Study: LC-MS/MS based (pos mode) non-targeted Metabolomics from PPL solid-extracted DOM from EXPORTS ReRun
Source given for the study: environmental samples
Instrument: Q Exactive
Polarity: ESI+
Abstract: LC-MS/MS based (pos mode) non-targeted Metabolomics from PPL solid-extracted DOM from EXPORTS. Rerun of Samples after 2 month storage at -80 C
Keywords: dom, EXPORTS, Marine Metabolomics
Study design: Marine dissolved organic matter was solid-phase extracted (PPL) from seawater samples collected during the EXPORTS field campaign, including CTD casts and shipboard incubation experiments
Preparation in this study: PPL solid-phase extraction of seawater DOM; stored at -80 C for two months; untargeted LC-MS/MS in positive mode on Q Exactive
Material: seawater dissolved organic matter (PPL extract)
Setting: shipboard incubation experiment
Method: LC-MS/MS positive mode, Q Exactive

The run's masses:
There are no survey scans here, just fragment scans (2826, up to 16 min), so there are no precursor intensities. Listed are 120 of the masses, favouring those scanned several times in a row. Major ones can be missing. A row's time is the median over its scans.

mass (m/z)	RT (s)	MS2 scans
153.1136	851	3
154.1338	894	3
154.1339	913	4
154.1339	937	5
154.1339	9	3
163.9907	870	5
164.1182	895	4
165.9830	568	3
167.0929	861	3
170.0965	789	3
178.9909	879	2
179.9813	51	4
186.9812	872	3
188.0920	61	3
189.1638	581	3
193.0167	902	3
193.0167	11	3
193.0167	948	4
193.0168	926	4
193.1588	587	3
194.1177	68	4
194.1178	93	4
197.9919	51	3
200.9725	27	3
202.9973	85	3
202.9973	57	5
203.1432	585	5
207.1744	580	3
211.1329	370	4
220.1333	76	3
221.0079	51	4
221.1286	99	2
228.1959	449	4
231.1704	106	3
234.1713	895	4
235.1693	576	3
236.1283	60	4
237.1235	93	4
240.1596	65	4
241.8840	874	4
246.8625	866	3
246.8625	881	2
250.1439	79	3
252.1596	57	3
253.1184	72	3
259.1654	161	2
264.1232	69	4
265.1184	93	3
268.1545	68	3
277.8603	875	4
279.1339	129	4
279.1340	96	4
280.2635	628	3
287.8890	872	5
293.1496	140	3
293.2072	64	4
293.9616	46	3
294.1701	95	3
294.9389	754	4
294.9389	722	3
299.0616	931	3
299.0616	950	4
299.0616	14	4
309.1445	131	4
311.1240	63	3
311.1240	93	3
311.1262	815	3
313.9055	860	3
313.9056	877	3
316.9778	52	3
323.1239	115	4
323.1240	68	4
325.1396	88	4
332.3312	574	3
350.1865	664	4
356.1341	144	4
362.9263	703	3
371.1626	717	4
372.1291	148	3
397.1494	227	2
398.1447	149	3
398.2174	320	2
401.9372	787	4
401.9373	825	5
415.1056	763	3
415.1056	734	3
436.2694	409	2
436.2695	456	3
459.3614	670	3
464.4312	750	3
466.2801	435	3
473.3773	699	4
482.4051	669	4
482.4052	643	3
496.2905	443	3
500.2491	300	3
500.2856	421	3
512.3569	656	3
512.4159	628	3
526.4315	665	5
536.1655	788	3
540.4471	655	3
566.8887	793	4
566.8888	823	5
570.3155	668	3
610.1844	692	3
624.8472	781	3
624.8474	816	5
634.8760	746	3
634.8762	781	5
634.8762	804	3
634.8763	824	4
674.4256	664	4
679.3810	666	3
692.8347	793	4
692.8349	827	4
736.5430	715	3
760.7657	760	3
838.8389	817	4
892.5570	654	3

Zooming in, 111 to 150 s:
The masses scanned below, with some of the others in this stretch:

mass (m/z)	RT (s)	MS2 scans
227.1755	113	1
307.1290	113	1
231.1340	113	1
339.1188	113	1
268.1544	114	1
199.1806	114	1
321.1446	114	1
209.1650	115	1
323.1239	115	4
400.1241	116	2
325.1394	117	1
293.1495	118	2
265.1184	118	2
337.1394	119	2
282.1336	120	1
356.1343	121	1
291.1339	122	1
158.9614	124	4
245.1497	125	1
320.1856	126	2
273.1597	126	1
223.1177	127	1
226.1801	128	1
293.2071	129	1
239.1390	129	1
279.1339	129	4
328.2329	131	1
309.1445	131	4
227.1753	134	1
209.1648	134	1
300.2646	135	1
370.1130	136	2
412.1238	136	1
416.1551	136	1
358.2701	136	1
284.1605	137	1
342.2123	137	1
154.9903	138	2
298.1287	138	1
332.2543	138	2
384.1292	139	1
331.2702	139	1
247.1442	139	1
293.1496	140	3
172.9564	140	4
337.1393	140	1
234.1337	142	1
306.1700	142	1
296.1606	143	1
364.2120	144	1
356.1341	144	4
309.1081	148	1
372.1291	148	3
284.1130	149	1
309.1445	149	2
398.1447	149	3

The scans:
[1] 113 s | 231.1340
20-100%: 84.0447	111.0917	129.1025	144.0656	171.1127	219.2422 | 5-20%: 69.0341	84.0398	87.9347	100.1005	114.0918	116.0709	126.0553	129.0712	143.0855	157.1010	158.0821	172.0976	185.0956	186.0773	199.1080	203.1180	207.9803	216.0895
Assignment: Ion C10H19N2O4+, likely [M+H]+ of C10H18N2O4; structure open.
Peak assignments: 69.0341 C4H5O+; 84.0447 C4H6NO+; 111.0917 C6H11N2+; 114.0918 C6H12NO+; 116.0709 C5H10NO2+; 126.0553 C6H8NO2+; 129.1025 C6H13N2O+; 144.0656 C6H10NO3+ (loss of C4H9NO); 158.0821 C7H12NO3+ (loss of C3H7NO); 171.1127 C8H15N2O2+ (loss of C2H4O2); 172.0976 C8H14NO3+ (loss of C2H5NO); 186.0773 C8H12NO4+ (loss of C2H7N); 199.1080 C9H15N2O3+ (loss of CH4O)

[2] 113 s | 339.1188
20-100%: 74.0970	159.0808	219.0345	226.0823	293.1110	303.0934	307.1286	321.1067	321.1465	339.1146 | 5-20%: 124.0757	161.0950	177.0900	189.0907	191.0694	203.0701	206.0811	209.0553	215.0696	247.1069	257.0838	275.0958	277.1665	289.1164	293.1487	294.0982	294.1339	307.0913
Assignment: Tentative composition C15H19N2O7+. This scan alone may not settle the call.

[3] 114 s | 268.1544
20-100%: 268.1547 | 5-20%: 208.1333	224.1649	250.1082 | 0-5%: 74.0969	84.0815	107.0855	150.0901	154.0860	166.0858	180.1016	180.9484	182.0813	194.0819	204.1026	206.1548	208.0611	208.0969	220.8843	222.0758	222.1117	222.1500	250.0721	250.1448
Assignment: Composition C14H22NO4+; not identified further.
Peak assignments: 74.0969 C4H12N+; 84.0815 C5H10N+; 107.0855 C8H11+; 154.0860 C8H12NO2+; 166.0858 C9H12NO2+; 180.1016 C10H14NO2+ (loss of C4H8O2); 182.0813 C9H12NO3+ (loss of C5H10O); 194.0819 C10H12NO3+ (loss of C4H10O); 204.1026 C12H14NO2+; 206.1548 C13H20NO+ (loss of CH2O3); 208.0969 C11H14NO3+ (loss of C3H8O); 208.1333 C12H18NO2+ (loss of C2H4O2); 222.1500 C13H20NO2+ (loss of CH2O2); 224.1649 C13H22NO2+ (loss of CO2); 250.1448 C14H20NO3+ (loss of H2O); 268.1547 C14H22NO4+ (precursor)

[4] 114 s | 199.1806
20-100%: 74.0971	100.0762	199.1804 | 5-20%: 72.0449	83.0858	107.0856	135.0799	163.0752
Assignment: Ion C11H23N2O+, likely [M+H]+ of C11H22N2O; structure open. Class: Organic carbonic acids and derivatives.
Structure candidates for C11H22N2O [M+H]+, most likely first: 3-cyclohexyl-1,1-diethylurea, CCN(CC)C(=O)NC1CCCCC1, p=20%; other, p=80%
Peak assignments: 72.0449 C3H6NO+; 74.0971 C4H12N+; 83.0858 C6H11+; 100.0762 C5H10NO+ (loss of C6H13N); 107.0856 C8H11+; 199.1804 C11H23N2O+ (precursor)

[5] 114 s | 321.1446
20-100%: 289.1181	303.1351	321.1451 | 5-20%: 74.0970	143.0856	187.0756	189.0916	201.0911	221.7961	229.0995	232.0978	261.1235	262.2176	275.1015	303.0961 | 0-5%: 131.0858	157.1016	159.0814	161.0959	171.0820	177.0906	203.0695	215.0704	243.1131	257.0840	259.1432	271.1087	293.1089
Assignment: Ion C16H21N2O5+, likely [M+H]+ of C16H20N2O5; structure open.
Peak assignments: 74.0970 C4H12N+; 131.0858 C10H11+; 143.0856 C11H11+; 157.1016 C12H13+; 159.0814 C11H11O+; 161.0959 C11H13O+; 177.0906 C11H13O2+; 187.0756 C12H11O2+; 189.0916 C12H13O2+; 201.0911 C13H13O2+; 215.0704 C13H11O3+; 232.0978 C13H14NO3+ (loss of C3H7NO2); 243.1131 C14H15N2O2+ (loss of C2H6O3); 261.1235 C14H17N2O3+ (loss of C2H4O2); 271.1087 C15H15N2O3+; 289.1181 C15H17N2O4+ (loss of CH4O); 303.1351 C16H19N2O4+ (loss of H2O); 321.1451 C16H21N2O5+ (precursor)

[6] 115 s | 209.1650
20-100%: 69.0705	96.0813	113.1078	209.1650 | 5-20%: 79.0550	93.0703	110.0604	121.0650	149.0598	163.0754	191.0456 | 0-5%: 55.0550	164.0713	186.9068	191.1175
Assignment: Composition C12H21N2O+; not identified further. Possibly formed in the source.
Peak assignments: 55.0550 C4H7+; 69.0705 C5H9+; 79.0550 C6H7+; 93.0703 C7H9+; 96.0813 C6H10N+; 110.0604 C6H8NO+ (loss of C6H13N); 113.1078 C6H13N2+ (loss of C6H8O); 121.0650 C8H9O+ (loss of C4H12N2); 209.1650 C12H21N2O+ (precursor)

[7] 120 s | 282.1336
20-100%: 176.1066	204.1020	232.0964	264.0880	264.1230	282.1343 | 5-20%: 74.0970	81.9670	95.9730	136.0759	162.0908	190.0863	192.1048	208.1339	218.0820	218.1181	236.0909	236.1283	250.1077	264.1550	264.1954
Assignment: Ion C14H20NO5+, likely [M+H]+ of C14H19NO5; structure open.
Peak assignments: 74.0970 C4H12N+; 136.0759 C8H10NO+; 176.1066 C11H14NO+; 190.0863 C11H12NO2+ (loss of C3H8O3); 204.1020 C12H14NO2+ (loss of C2H6O3); 208.1339 C12H18NO2+ (loss of C2H2O3); 218.0820 C12H12NO3+; 218.1181 C13H16NO2+ (loss of CH2O2 + H2O); 236.1283 C13H18NO3+ (loss of CH2O2); 250.1077 C13H16NO4+ (loss of CH4O); 264.1230 C14H18NO4+ (loss of H2O); 282.1343 C14H20NO5+ (precursor)

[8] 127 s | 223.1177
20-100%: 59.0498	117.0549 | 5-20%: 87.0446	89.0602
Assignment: Ion C9H19O6+, likely [M+H]+ of C9H18O6; structure open. Class: Carboxylic acids and derivatives.
Structure candidates for C9H18O6 [M+H]+, most likely first: methyl 2-[2-[2-(2-hydroxyethoxy)ethoxy]ethoxy]acetate, COC(=O)COCCOCCOCCO, p=22%; 2-[2-(2-hydroxyethoxy)ethoxy]ethyl 2-methoxyacetate, COCC(=O)OCCOCCOCCO, p=12%; other, p=66%
Peak assignments: 59.0498 C3H7O+; 87.0446 C4H7O2+; 89.0602 C4H9O2+; 117.0549 C5H9O3+

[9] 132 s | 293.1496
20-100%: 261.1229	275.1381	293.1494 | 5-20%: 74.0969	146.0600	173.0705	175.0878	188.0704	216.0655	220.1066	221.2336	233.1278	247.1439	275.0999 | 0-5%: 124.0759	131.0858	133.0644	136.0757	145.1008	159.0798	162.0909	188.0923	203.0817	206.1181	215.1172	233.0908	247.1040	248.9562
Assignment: Ion C15H21N2O4+, likely [M+H]+ of C15H20N2O4; structure open.

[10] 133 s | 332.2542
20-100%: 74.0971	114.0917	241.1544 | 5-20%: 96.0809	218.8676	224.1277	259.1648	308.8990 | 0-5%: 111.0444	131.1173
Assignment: Tentative composition C16H34N3O4+.
Peak assignments: 74.0971 C4H12N+; 96.0809 C6H10N+; 111.0444 C6H7O2+; 114.0917 C6H12NO+; 131.1173 C6H15N2O+

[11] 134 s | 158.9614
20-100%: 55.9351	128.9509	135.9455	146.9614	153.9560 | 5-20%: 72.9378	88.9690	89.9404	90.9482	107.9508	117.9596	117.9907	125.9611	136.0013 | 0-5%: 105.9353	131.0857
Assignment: Reads as salt cluster ion.

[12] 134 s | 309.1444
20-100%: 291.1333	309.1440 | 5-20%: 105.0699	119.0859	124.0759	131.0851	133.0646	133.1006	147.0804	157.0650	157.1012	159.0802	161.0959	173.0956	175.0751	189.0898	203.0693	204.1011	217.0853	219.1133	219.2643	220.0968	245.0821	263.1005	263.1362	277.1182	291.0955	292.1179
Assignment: Composition C15H21N2O5+; not identified further.
Peak assignments: 105.0699 C8H9+; 119.0859 C9H11+; 124.0759 C7H10NO+; 131.0851 C10H11+; 133.0646 C9H9O+; 133.1006 C10H13+; 147.0804 C10H11O+; 157.0650 C11H9O+; 157.1012 C12H13+; 159.0802 C11H11O+; 161.0959 C11H13O+; 175.0751 C11H11O2+; 219.1133 C12H15N2O2+ (loss of C3H6O3); 220.0968 C12H14NO3+ (loss of C3H7NO2); 245.0821 C14H13O4+; 277.1182 C14H17N2O4+ (loss of CH4O); 292.1179 C15H18NO5+ (loss of NH3); 309.1440 C15H21N2O5+ (precursor)

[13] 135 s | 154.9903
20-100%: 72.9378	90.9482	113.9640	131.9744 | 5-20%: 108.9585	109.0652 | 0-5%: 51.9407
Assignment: Reads as inorganic or metal-containing ion.

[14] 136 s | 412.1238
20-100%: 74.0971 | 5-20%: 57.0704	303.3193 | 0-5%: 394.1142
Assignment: Level 4: C18H22NO10+.
Peak assignments: 57.0704 C4H9+; 74.0971 C4H12N+; 394.1142 C18H20NO9+ (loss of H2O)

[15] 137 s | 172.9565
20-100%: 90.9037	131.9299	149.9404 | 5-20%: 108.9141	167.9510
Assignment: Reads as inorganic or metal-containing ion.

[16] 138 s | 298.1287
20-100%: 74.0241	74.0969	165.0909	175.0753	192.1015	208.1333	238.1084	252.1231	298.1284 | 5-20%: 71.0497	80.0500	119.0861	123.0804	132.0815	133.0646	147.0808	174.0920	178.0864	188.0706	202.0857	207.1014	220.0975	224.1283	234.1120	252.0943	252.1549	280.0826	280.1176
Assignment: Ion C14H20NO6+, likely [M+H]+ of C14H19NO6; structure open. Class: Carboxylic acids and derivatives.
Peak assignments: 71.0497 C4H7O+; 74.0241 C2H4NO2+; 74.0969 C4H12N+; 80.0500 C5H6N+; 119.0861 C9H11+; 123.0804 C8H11O+; 132.0815 C9H10N+; 133.0646 C9H9O+; 147.0808 C10H11O+; 165.0909 C10H13O2+; 174.0920 C11H12NO+; 175.0753 C11H11O2+; 178.0864 C10H12NO2+; 188.0706 C11H10NO2+; 192.1015 C11H14NO2+; 207.1014 C12H15O3+ (loss of C2H5NO3); 208.1333 C12H18NO2+ (loss of C2H2O4); 220.0975 C12H14NO3+ (loss of C2H6O3); 224.1283 C12H18NO3+ (loss of C2H2O3); 238.1084 C12H16NO4+ (loss of C2H4O2); 252.1231 C13H18NO4+ (loss of CH2O2); 298.1284 C14H20NO6+ (precursor)

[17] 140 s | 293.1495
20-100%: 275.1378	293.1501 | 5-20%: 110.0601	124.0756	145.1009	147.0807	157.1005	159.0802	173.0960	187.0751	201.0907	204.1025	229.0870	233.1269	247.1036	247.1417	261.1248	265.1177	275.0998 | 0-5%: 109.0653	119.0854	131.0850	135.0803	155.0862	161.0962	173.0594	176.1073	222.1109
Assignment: Ion C15H21N2O4+, likely [M+H]+ of C15H20N2O4; structure open. This scan alone may not settle the call.
Peak assignments: 109.0653 C7H9O+; 110.0601 C6H8NO+; 119.0854 C9H11+; 124.0756 C7H10NO+; 131.0850 C10H11+; 135.0803 C9H11O+; 145.1009 C11H13+; 147.0807 C10H11O+; 155.0862 C12H11+; 159.0802 C11H11O+; 161.0962 C11H13O+; 173.0594 C11H9O2+; 173.0960 C12H13O+; 176.1073 C11H14NO+; 187.0751 C12H11O2+; 201.0907 C13H13O2+ (loss of C2H8N2O2); 204.1025 C12H14NO2+ (loss of C3H7NO2); 229.0870 C14H13O3+; 261.1248 C14H17N2O3+ (loss of CH4O); 293.1501 C15H21N2O4+ (precursor)

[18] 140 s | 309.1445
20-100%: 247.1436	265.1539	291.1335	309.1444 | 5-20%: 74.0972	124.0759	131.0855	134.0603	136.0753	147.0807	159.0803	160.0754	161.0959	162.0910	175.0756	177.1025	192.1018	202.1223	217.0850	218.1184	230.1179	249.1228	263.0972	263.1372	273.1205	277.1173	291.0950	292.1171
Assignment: Composition C15H21N2O5+; not identified further.
Peak assignments: 74.0972 C4H12N+; 124.0759 C7H10NO+; 131.0855 C10H11+; 134.0603 C8H8NO+; 136.0753 C8H10NO+; 147.0807 C10H11O+; 159.0803 C11H11O+; 160.0754 C10H10NO+; 161.0959 C11H13O+; 162.0910 C10H12NO+; 175.0756 C11H11O2+; 177.1025 C10H13N2O+; 192.1018 C11H14NO2+; 202.1223 C13H16NO+; 218.1184 C13H16NO2+ (loss of C2H5NO3); 230.1179 C14H16NO2+ (loss of CH5NO3); 309.1444 C15H21N2O5+ (precursor)

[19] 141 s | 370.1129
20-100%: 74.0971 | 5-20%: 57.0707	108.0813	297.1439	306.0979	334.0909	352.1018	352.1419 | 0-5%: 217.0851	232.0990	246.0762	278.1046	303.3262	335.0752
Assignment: Tentative composition C16H20NO9+. This scan alone may not settle the call.
Peak assignments: 57.0707 C4H9+; 74.0971 C4H12N+; 108.0813 C7H10N+; 246.0762 C13H12NO4+; 306.0979 C15H16NO6+ (loss of CH2O2 + H2O)

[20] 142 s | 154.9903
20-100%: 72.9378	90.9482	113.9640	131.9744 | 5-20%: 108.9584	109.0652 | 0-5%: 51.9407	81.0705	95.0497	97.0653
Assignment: Reads as inorganic or metal-containing ion.

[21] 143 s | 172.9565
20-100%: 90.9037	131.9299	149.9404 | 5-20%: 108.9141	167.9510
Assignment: Reads as inorganic or metal-containing ion.

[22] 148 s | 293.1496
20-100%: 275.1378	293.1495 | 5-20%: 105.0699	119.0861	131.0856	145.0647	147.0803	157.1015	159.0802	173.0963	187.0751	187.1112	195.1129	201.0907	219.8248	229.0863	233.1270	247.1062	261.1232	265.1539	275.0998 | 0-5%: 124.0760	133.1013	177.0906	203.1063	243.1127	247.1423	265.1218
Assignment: Tentative composition C15H21N2O4+.
Peak assignments: 105.0699 C8H9+; 119.0861 C9H11+; 124.0760 C7H10NO+; 131.0856 C10H11+; 133.1013 C10H13+; 145.0647 C10H9O+; 147.0803 C10H11O+; 157.1015 C12H13+; 159.0802 C11H11O+; 173.0963 C12H13O+; 177.0906 C11H13O2+; 187.0751 C12H11O2+; 195.1129 C10H15N2O2+ (loss of C5H6O2); 201.0907 C13H13O2+ (loss of C2H8N2O2); 203.1063 C13H15O2+ (loss of C2H6N2O2); 229.0863 C14H13O3+; 243.1127 C14H15N2O2+; 261.1232 C14H17N2O3+ (loss of CH4O); 293.1495 C15H21N2O4+ (precursor)

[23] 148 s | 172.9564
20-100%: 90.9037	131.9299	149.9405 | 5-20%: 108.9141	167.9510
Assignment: Reads as inorganic or metal-containing ion.

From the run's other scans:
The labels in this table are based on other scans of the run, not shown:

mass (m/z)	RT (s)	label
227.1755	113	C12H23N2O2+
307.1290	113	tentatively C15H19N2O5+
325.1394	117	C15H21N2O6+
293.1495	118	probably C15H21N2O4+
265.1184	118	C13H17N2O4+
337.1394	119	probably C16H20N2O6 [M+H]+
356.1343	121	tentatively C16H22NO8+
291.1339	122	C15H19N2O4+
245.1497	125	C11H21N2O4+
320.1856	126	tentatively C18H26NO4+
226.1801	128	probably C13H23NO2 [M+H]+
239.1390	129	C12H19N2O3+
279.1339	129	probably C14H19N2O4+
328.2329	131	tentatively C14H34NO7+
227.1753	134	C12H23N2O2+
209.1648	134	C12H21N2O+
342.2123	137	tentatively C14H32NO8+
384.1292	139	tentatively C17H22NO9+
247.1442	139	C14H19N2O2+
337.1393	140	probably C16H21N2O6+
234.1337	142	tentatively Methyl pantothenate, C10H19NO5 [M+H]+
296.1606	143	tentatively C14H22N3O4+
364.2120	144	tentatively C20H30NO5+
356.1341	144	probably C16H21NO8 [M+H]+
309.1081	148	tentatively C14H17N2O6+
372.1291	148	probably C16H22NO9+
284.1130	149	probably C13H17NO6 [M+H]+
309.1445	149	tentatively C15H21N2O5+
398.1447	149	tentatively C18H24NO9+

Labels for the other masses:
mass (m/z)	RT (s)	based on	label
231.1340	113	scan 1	probably C10H18N2O4 [M+H]+
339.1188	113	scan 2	tentatively C15H19N2O7+
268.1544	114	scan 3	C14H22NO4+
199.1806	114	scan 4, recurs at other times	probably C11H22N2O [M+H]+ (perhaps background, or a peak's tail)
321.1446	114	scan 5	probably C16H20N2O5 [M+H]+
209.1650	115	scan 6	C12H21N2O+
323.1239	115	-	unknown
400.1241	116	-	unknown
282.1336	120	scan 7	probably C14H19NO5 [M+H]+
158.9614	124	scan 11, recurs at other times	probably a salt cluster ion (perhaps background, or a peak's tail)
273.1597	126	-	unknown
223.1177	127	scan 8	probably C9H18O6 [M+H]+
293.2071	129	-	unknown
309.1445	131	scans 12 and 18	C15H21N2O5+
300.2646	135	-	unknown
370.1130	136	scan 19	tentatively C16H20NO9+
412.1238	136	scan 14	C18H22NO10+
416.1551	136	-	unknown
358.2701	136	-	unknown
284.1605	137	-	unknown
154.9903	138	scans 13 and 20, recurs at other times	probably an inorganic or metal-containing ion (perhaps background, or a peak's tail)
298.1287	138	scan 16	probably C14H19NO6 [M+H]+
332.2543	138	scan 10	tentatively C16H34N3O4+
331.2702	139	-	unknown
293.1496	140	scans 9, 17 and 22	probably C15H20N2O4 [M+H]+
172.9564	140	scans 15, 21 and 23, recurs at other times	probably an inorganic or metal-containing ion (perhaps background, or a peak's tail)
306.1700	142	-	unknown